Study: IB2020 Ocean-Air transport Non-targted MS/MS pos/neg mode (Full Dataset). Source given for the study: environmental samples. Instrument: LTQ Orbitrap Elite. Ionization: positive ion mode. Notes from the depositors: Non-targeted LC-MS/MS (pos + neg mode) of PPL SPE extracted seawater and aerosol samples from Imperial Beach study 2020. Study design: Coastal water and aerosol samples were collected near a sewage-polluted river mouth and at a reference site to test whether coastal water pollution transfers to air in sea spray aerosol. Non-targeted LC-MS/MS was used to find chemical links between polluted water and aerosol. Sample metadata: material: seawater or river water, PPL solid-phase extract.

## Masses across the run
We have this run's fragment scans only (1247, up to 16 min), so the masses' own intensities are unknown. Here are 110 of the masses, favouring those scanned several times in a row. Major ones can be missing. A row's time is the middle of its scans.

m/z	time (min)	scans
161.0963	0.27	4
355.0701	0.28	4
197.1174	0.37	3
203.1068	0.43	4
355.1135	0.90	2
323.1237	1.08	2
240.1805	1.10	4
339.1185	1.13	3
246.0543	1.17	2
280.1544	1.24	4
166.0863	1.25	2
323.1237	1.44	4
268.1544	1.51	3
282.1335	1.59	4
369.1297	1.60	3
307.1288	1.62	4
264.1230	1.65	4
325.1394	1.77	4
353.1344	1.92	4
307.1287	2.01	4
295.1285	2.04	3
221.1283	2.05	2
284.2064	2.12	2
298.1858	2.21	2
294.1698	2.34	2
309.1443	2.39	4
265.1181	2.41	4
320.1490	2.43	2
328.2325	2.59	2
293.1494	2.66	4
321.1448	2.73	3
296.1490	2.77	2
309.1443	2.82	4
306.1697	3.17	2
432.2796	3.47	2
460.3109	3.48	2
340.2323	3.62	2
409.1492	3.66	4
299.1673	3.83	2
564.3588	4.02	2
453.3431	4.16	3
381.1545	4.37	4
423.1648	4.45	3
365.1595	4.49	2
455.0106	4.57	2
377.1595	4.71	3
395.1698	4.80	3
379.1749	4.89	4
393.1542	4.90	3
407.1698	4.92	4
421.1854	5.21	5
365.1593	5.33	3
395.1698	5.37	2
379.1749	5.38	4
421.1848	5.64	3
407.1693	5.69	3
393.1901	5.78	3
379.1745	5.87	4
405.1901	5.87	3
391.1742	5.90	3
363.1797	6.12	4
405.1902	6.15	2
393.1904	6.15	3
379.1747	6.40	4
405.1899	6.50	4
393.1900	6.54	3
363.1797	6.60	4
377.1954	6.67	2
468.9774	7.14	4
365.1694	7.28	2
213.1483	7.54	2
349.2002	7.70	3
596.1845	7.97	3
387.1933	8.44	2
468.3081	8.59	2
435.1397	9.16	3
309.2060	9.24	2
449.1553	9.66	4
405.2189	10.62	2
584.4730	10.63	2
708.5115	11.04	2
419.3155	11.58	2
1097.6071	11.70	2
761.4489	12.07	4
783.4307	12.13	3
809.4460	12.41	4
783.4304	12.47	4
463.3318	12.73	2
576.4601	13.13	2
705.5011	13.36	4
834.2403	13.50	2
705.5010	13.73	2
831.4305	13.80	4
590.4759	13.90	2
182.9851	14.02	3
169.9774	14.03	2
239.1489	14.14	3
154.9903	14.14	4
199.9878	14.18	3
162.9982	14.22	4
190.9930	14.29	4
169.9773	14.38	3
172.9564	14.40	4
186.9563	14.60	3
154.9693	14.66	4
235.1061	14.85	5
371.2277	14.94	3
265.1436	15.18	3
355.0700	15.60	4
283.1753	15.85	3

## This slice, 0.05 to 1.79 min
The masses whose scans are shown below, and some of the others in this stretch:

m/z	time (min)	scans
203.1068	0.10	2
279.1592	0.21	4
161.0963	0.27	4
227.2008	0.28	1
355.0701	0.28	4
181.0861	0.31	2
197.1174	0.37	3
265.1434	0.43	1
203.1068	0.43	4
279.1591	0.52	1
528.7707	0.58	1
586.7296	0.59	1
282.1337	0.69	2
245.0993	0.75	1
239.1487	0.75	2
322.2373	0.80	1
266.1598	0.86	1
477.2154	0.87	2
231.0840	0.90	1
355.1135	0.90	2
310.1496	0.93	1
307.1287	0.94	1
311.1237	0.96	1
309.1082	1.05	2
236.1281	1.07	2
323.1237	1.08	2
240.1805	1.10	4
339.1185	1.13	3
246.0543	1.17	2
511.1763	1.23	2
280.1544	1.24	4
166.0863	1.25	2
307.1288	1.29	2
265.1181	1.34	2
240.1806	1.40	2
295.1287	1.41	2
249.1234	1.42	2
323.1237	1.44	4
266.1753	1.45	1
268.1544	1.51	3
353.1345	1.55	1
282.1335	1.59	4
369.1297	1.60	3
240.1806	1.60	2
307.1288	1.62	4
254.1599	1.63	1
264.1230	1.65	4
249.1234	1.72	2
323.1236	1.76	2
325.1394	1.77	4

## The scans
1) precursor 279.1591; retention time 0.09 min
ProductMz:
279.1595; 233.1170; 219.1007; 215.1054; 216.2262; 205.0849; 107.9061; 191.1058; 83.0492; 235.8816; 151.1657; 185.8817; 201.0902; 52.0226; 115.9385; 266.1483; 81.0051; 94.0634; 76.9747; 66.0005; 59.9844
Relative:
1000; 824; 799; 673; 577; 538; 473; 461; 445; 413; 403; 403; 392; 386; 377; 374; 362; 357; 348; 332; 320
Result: Ion formula C16H23O4+; adduct and structure open.

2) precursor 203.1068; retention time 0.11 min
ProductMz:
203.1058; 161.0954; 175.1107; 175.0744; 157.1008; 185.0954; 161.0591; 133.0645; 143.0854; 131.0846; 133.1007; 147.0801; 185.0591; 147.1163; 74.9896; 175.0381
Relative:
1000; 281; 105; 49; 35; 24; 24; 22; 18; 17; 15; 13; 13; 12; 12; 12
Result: Ion formula C13H15O2+; adduct and structure open.
Assigned peaks:
131.0846 C10H11+ loss of C3H4O2
133.0645 C9H9O+ loss of C4H6O
133.1007 C10H13+ loss of C3H2O2
143.0854 C11H11+ loss of C2H4O2
147.0801 C10H11O+ loss of C3H4O
147.1163 C11H15+ loss of C2O2
157.1008 C12H13+ loss of CH2O2
161.0591 C10H9O2+ loss of C3H6
161.0954 C11H13O+ loss of C2H2O
175.0744 C11H11O2+ loss of C2H4
175.1107 C12H15O+ loss of CO
185.0954 C13H13O+ loss of H2O
203.1058 C13H15O2+ (precursor)

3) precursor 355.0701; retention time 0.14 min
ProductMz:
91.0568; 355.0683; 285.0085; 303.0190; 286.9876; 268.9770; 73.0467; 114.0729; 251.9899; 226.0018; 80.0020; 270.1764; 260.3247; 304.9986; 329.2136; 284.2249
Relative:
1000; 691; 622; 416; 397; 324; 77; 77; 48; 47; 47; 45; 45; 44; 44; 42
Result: Reads as siloxane background ion. This scan alone may not settle the call.

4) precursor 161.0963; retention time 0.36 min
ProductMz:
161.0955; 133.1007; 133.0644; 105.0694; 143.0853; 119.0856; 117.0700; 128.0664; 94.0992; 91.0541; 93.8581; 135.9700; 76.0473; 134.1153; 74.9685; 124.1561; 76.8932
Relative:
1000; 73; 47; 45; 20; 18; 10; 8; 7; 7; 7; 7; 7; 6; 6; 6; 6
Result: Ion formula C11H13O+; adduct and structure open. Possibly formed in the source.
Assigned peaks:
91.0541 C7H7+ loss of C4H6O
105.0694 C8H9+ loss of C3H4O
117.0700 C9H9+ loss of C2H4O
119.0856 C9H11+ loss of C2H2O
133.0644 C9H9O+ loss of C2H4
133.1007 C10H13+ loss of CO
143.0853 C11H11+ loss of H2O
161.0955 C11H13O+ (precursor)

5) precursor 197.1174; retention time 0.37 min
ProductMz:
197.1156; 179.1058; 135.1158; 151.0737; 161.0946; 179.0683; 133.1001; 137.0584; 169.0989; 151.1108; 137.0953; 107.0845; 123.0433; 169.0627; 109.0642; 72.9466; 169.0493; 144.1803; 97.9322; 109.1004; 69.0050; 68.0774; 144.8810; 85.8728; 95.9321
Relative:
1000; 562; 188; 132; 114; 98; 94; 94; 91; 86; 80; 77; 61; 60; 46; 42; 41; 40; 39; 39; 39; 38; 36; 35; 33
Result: [M+H]+ of C11H16O3; probably Loliolide, CC1(C)CC(O)CC2(C)OC(=O)C=C12 or a near isomer. Class: Benzofurans.
Possible structures for C11H16O3 [M+H]+ (probability):
0.42 Loliolide, CC1(C)CC(O)CC2(C)OC(=O)C=C12
0.58 something else
Assigned peaks:
107.0845 C8H11+ loss of C3H6O3
109.0642 C7H9O+ loss of C4H8O2
109.1004 C8H13+ loss of C3H4O3
123.0433 C7H7O2+ loss of C4H10O
133.1001 C10H13+ loss of CH2O2 + H2O
135.1158 C10H15+ loss of CH2O3
137.0584 C8H9O2+ loss of C3H8O
137.0953 C9H13O+ loss of C2H4O2
151.1108 C10H15O+ loss of CH2O2
161.0946 C11H13O+ loss of 2 H2O
179.1058 C11H15O2+ loss of H2O
197.1156 C11H17O3+ (precursor)

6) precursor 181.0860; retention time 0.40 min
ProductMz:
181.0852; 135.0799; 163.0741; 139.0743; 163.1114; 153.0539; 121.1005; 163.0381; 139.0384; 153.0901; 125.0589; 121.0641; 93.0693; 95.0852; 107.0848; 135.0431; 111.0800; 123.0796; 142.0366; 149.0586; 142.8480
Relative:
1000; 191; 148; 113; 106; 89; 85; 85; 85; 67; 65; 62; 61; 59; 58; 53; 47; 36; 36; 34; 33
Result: Ion C10H13O3+, likely [M+H]+ of C10H12O3; structure open.
Assigned peaks:
93.0693 C7H9+ loss of C3H4O3
95.0852 C7H11+ loss of C3H2O3
107.0848 C8H11+ loss of C2H2O3
111.0800 C7H11O+ loss of C3H2O2
121.0641 C8H9O+ loss of C2H4O2
123.0796 C8H11O+ loss of C2H2O2
125.0589 C7H9O2+ loss of C3H4O
135.0431 C8H7O2+ loss of C2H6O
135.0799 C9H11O+ loss of CH2O2
139.0384 C7H7O3+ loss of C3H6
139.0743 C8H11O2+ loss of C2H2O
149.0586 C9H9O2+ loss of CH4O
153.0539 C8H9O3+ loss of C2H4
153.0901 C9H13O2+ loss of CO
163.0741 C10H11O2+ loss of H2O
181.0852 C10H13O3+ (precursor)

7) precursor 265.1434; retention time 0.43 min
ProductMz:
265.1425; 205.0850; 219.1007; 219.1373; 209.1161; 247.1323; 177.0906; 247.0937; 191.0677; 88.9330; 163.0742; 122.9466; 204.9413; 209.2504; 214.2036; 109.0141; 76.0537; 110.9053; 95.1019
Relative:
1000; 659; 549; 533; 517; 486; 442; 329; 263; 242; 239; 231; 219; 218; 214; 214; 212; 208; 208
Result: Ion formula C15H21O4+; adduct and structure open.
Assigned peaks:
163.0742 C10H11O2+
177.0906 C11H13O2+ loss of C4H8O2
205.0850 C12H13O3+ loss of C3H8O
209.1161 C12H17O3+ loss of C3H4O
219.1007 C13H15O3+ loss of C2H6O
219.1373 C14H19O2+ loss of CH2O2
247.1323 C15H19O3+ loss of H2O
265.1425 C15H21O4+ (precursor)

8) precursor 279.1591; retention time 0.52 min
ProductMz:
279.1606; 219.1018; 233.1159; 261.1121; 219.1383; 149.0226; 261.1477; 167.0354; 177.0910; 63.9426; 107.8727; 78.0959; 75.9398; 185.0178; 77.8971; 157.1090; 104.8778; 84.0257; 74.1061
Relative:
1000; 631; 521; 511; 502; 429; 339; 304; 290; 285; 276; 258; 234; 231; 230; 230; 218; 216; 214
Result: Ion C16H23O4+, likely [M+H]+ of C16H22O4; structure open.

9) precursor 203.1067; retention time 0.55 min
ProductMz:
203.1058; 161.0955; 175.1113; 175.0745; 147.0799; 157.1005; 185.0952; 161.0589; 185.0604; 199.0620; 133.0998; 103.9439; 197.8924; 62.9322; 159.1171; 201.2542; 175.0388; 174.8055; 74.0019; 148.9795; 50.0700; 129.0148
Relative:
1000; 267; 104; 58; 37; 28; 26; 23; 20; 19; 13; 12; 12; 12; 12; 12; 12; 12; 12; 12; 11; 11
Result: Ion formula C13H15O2+; adduct and structure open.
Assigned peaks:
133.0998 C10H13+ loss of C3H2O2
147.0799 C10H11O+ loss of C3H4O
157.1005 C12H13+ loss of CH2O2
159.1171 C12H15+ loss of CO2
161.0589 C10H9O2+ loss of C3H6
161.0955 C11H13O+ loss of C2H2O
175.0745 C11H11O2+ loss of C2H4
175.1113 C12H15O+ loss of CO
185.0952 C13H13O+ loss of H2O
203.1058 C13H15O2+ (precursor)

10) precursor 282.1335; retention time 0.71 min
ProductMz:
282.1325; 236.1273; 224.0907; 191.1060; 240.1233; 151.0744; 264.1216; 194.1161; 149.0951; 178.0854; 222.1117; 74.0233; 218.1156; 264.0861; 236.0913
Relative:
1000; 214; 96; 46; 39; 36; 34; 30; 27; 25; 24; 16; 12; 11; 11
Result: Ion C14H20NO5+, likely [M+H]+ of C14H19NO5; structure open. Class: Carboxylic acids and derivatives.
Assigned peaks:
74.0233 C2H4NO2+
149.0951 C10H13O+
151.0744 C9H11O2+
178.0854 C10H12NO2+
191.1060 C12H15O2+ loss of C2H5NO3
194.1161 C11H16NO2+ loss of C3H4O3
218.1156 C13H16NO2+ loss of CH2O2 + H2O
222.1117 C12H16NO3+ loss of C2H4O2
224.0907 C11H14NO4+ loss of C3H6O
236.0913 C12H14NO4+ loss of C2H6O
236.1273 C13H18NO3+ loss of CH2O2
264.1216 C14H18NO4+ loss of H2O
282.1325 C14H20NO5+ (precursor)

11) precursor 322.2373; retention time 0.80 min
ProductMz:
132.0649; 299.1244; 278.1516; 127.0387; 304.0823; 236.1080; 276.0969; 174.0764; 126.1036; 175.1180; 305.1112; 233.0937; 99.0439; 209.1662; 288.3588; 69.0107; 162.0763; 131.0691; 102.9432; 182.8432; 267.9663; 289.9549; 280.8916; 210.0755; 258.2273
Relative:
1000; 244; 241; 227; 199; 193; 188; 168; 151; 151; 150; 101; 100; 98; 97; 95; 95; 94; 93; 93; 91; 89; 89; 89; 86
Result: Ion formula probably C19H32NO3+.

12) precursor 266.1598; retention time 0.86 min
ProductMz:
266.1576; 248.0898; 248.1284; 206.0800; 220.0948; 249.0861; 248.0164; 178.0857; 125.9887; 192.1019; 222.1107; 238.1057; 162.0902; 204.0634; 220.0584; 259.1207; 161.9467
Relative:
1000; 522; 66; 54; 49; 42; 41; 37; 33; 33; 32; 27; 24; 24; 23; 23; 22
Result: Ion formula probably C11H24NO6+. The call may need more than this one scan.

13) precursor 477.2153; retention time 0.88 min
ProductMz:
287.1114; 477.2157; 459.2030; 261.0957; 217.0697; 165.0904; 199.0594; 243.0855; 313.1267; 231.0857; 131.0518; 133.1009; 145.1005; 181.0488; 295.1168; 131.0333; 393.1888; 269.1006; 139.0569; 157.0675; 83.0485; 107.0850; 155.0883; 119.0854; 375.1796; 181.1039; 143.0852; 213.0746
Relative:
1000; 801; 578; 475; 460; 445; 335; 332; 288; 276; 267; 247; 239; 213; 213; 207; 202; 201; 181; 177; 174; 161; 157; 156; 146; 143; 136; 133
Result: Candidate ion formulas, none certain: C22H37O9S+ 0.33. Precursor loses H2O to 459.2030. Low-mass fragments fit 145.1005 C11H13+, 143.0852 C11H11+, 133.1009 C10H13+, 131.0333 C5H7O4+, 119.0854 C9H11+, 107.0850 C8H11+, 83.0485 C5H7O+.

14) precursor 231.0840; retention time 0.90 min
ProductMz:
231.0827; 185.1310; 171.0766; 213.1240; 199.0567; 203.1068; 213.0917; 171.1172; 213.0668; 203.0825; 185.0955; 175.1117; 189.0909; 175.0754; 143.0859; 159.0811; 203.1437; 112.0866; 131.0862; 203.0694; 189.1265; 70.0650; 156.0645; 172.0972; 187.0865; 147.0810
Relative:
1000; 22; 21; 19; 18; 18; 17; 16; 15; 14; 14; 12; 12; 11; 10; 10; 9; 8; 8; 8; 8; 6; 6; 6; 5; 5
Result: Precursor loses CH4O to 199.0567. Low-mass fragments fit 156.0645 C7H10NO3+, 112.0866 C5H10N3+, 70.0650 C4H8N+. Commonly read as 70.0650 (proline immonium), though other structures fit.

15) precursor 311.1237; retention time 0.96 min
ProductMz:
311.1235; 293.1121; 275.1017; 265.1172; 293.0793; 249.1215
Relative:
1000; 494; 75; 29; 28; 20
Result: Ion C14H19N2O6+, likely [M+H]+ of C14H18N2O6; structure open.
Possible structures for C14H18N2O6 [M+H]+ (probability):
0.12 O=C(O)CCCNC1=CC(=O)C(NCCCC(=O)O)=CC1=O
0.06 O=C(O)CCCCNC=CC1=CC(C(=O)O)=NC(C(=O)O)C1 (in silico)
0.82 something else
Assigned peaks:
249.1215 C13H17N2O3+ loss of CH2O3
265.1172 C13H17N2O4+ loss of CH2O2
275.1017 C14H15N2O4+ loss of 2 H2O
293.1121 C14H17N2O5+ loss of H2O
311.1235 C14H19N2O6+ (precursor)

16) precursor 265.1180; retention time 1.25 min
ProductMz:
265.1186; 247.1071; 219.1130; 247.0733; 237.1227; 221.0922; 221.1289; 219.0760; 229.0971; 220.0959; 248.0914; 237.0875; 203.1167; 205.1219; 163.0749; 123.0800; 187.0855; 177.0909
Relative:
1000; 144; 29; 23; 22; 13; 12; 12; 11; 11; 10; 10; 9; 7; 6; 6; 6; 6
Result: Ion formula C13H17N2O4+; adduct and structure open.
Possible structures for C13H16N2O4 [M+H]+ (probability):
0.18 Sanguinolentaquinone, O=C1C=C(NCCCO)c2c(CCO)c[nH]c2C1=O
0.82 something else
Assigned peaks:
123.0800 C8H11O+
163.0749 C10H11O2+
177.0909 C11H13O2+ loss of C2H4N2O2
187.0855 C11H11N2O+ loss of C2H6O3
203.1167 C12H15N2O+ loss of CH2O3
219.0760 C11H11N2O3+ loss of C2H6O
220.0959 C12H14NO3+ loss of CH3NO
229.0971 C13H13N2O2+ loss of 2 H2O
237.1227 C12H17N2O3+ loss of CO
247.1071 C13H15N2O3+ loss of H2O
248.0914 C13H14NO4+ loss of NH3
265.1186 C13H17N2O4+ (precursor)

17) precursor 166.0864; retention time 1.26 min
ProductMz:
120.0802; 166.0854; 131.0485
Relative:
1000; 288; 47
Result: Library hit: Phenylalanine; C9H11NO2; [M+H]+; NC(Cc1ccccc1)C(=O)O.
Assigned peaks:
120.0802 C8H10N+ loss of CH2O2
131.0485 C9H7O+ loss of H2O + NH3
166.0854 C9H12NO2+ (precursor)

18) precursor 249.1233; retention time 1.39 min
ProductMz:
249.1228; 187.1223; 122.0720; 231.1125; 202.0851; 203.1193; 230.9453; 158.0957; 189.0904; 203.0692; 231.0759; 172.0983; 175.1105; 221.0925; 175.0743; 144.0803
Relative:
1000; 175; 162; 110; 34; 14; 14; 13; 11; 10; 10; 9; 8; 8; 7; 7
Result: Ion formula C13H17N2O3+; adduct and structure open.
Assigned peaks:
122.0720 C8H10O+•
144.0803 C10H10N+
158.0957 C11H12N+ loss of C2H5NO3
175.0743 C11H11O2+ loss of C2H6N2O
175.1105 C12H15O+ loss of CH2N2O2
187.1223 C12H15N2+ loss of CH2O3
189.0904 C12H13O2+ loss of CH4N2O
202.0851 C12H12NO2+ loss of CH5NO
203.0692 C12H11O3+ loss of CH6N2
231.1125 C13H15N2O2+ loss of H2O
249.1228 C13H17N2O3+ (precursor)

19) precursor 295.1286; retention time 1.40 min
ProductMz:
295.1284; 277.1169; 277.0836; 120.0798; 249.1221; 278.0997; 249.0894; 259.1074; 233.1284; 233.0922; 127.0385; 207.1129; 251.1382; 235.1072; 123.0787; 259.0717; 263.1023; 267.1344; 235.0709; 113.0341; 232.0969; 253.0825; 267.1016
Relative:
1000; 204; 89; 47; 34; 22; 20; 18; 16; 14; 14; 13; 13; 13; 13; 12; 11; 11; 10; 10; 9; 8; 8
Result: Ion formula C14H19N2O5+; adduct and structure open.
Assigned peaks:
113.0341 C4H5N2O2+
120.0798 C8H10N+
127.0385 C6H7O3+
233.1284 C13H17N2O2+ loss of CH2O3
235.0709 C11H11N2O4+ loss of C3H8O
235.1072 C12H15N2O3+ loss of C2H4O2
249.1221 C13H17N2O3+ loss of CH2O2
251.1382 C13H19N2O3+ loss of CO2
259.1074 C14H15N2O3+ loss of 2 H2O
263.1023 C13H15N2O4+ loss of CH4O
277.1169 C14H17N2O4+ loss of H2O
295.1284 C14H19N2O5+ (precursor)

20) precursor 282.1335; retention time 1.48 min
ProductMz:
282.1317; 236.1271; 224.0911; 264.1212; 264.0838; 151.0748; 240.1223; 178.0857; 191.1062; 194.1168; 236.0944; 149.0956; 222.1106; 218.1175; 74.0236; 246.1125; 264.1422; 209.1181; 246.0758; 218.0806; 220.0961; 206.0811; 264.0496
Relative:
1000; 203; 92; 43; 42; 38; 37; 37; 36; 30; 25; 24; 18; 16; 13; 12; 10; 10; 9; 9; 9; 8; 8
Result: Ion C14H20NO5+, likely [M+H]+ of C14H19NO5; structure open.
Assigned peaks:
74.0236 C2H4NO2+
149.0956 C10H13O+
151.0748 C9H11O2+
178.0857 C10H12NO2+
191.1062 C12H15O2+ loss of C2H5NO3
194.1168 C11H16NO2+ loss of C3H4O3
206.0811 C11H12NO3+ loss of C3H8O2
218.0806 C12H12NO3+
218.1175 C13H16NO2+ loss of CH2O2 + H2O
220.0961 C12H14NO3+ loss of C2H6O2
222.1106 C12H16NO3+ loss of C2H4O2
224.0911 C11H14NO4+ loss of C3H6O
236.1271 C13H18NO3+ loss of CH2O2
240.1223 C12H18NO4+ loss of C2H2O
264.1212 C14H18NO4+ loss of H2O
282.1317 C14H20NO5+ (precursor)

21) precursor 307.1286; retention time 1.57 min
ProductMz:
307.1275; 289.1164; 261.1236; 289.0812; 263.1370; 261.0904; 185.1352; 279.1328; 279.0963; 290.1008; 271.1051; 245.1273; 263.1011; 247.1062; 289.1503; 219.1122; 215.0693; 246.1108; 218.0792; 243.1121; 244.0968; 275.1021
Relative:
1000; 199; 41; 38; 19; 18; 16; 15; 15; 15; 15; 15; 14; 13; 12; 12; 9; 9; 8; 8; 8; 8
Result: Ion formula C15H19N2O5+; adduct and structure open.
Assigned peaks:
215.0693 C13H11O3+ loss of C2H8N2O2
219.1122 C12H15N2O2+ loss of C3H4O3
243.1121 C14H15N2O2+ loss of CH2O2 + H2O
245.1273 C14H17N2O2+ loss of CH2O3
246.1108 C14H16NO3+ loss of CH3NO2
247.1062 C13H15N2O3+ loss of C2H4O2
263.1011 C13H15N2O4+ loss of C2H4O
263.1370 C14H19N2O3+ loss of CO2
275.1021 C14H15N2O4+ loss of CH4O
279.0963 C13H15N2O5+ loss of C2H4
279.1328 C14H19N2O4+ loss of CO
289.1164 C15H17N2O4+ loss of H2O
290.1008 C15H16NO5+ loss of NH3
307.1275 C15H19N2O5+ (precursor)

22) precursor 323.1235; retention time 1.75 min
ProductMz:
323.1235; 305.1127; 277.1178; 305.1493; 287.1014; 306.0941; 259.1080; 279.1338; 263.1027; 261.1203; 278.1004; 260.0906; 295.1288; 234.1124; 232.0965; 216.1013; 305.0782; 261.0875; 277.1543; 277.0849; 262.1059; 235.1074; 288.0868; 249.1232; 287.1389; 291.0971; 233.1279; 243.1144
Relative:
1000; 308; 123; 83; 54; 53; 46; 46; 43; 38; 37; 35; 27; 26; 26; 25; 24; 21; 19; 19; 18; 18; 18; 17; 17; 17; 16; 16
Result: Ion formula C15H19N2O6+; adduct and structure open.
Assigned peaks:
216.1013 C13H14NO2+
232.0965 C13H14NO3+ loss of C2H5NO3
233.1279 C13H17N2O2+ loss of C2H2O4
234.1124 C13H16NO3+ loss of C2H3NO3
235.1074 C12H15N2O3+ loss of C3H4O3
249.1232 C13H17N2O3+ loss of C2H2O3
260.0906 C14H14NO4+ loss of CH5NO2
262.1059 C14H16NO4+ loss of CH3NO2
277.1178 C14H17N2O4+ loss of CH2O2
278.1004 C14H16NO5+ loss of CH3NO
287.1014 C15H15N2O4+ loss of 2 H2O
291.0971 C14H15N2O5+ loss of CH4O
305.1127 C15H17N2O5+ loss of H2O
323.1235 C15H19N2O6+ (precursor)

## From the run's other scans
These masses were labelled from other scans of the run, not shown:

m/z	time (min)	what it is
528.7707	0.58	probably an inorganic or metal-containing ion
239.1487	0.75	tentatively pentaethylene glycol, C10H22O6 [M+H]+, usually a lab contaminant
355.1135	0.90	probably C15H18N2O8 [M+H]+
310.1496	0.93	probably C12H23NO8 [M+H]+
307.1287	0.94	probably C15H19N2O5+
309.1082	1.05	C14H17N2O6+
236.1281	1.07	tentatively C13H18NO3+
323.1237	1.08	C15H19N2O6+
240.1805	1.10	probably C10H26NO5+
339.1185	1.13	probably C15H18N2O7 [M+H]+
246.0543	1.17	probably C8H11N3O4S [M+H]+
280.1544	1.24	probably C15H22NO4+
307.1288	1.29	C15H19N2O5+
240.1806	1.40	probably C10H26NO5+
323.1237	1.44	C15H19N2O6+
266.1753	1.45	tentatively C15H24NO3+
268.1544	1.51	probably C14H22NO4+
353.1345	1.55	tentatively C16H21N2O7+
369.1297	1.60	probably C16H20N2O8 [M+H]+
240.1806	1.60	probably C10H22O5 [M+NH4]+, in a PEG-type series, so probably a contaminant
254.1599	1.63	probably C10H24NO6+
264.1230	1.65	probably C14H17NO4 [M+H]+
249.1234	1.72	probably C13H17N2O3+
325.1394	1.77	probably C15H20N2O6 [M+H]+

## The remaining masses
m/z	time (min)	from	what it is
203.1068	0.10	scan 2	C13H15O2+
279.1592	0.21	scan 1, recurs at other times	probably C16H23O4+ (perhaps background, or a peak's tail)
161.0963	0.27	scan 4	C11H13O+
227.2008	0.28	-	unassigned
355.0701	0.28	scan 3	probably a siloxane background ion
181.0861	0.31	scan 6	probably C10H12O3 [M+H]+
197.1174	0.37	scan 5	likely Loliolide or an isomer, C11H16O3 [M+H]+
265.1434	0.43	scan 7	C15H21O4+
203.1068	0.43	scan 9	C13H15O2+
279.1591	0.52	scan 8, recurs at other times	probably C16H22O4 [M+H]+ (perhaps background, or a peak's tail)
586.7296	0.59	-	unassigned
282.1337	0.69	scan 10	probably C14H19NO5 [M+H]+
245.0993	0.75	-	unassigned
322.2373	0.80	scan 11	tentatively C19H32NO3+
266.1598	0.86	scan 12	tentatively C11H24NO6+
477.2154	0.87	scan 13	unassigned
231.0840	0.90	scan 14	unassigned
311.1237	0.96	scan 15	probably C14H18N2O6 [M+H]+
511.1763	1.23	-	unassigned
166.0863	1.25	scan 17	putatively Phenylalanine, C9H11NO2 [M+H]+
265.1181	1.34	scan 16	C13H17N2O4+
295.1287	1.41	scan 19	C14H19N2O5+
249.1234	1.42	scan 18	C13H17N2O3+
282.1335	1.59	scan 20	probably C14H19NO5 [M+H]+
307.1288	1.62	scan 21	C15H19N2O5+
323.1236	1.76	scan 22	C15H19N2O6+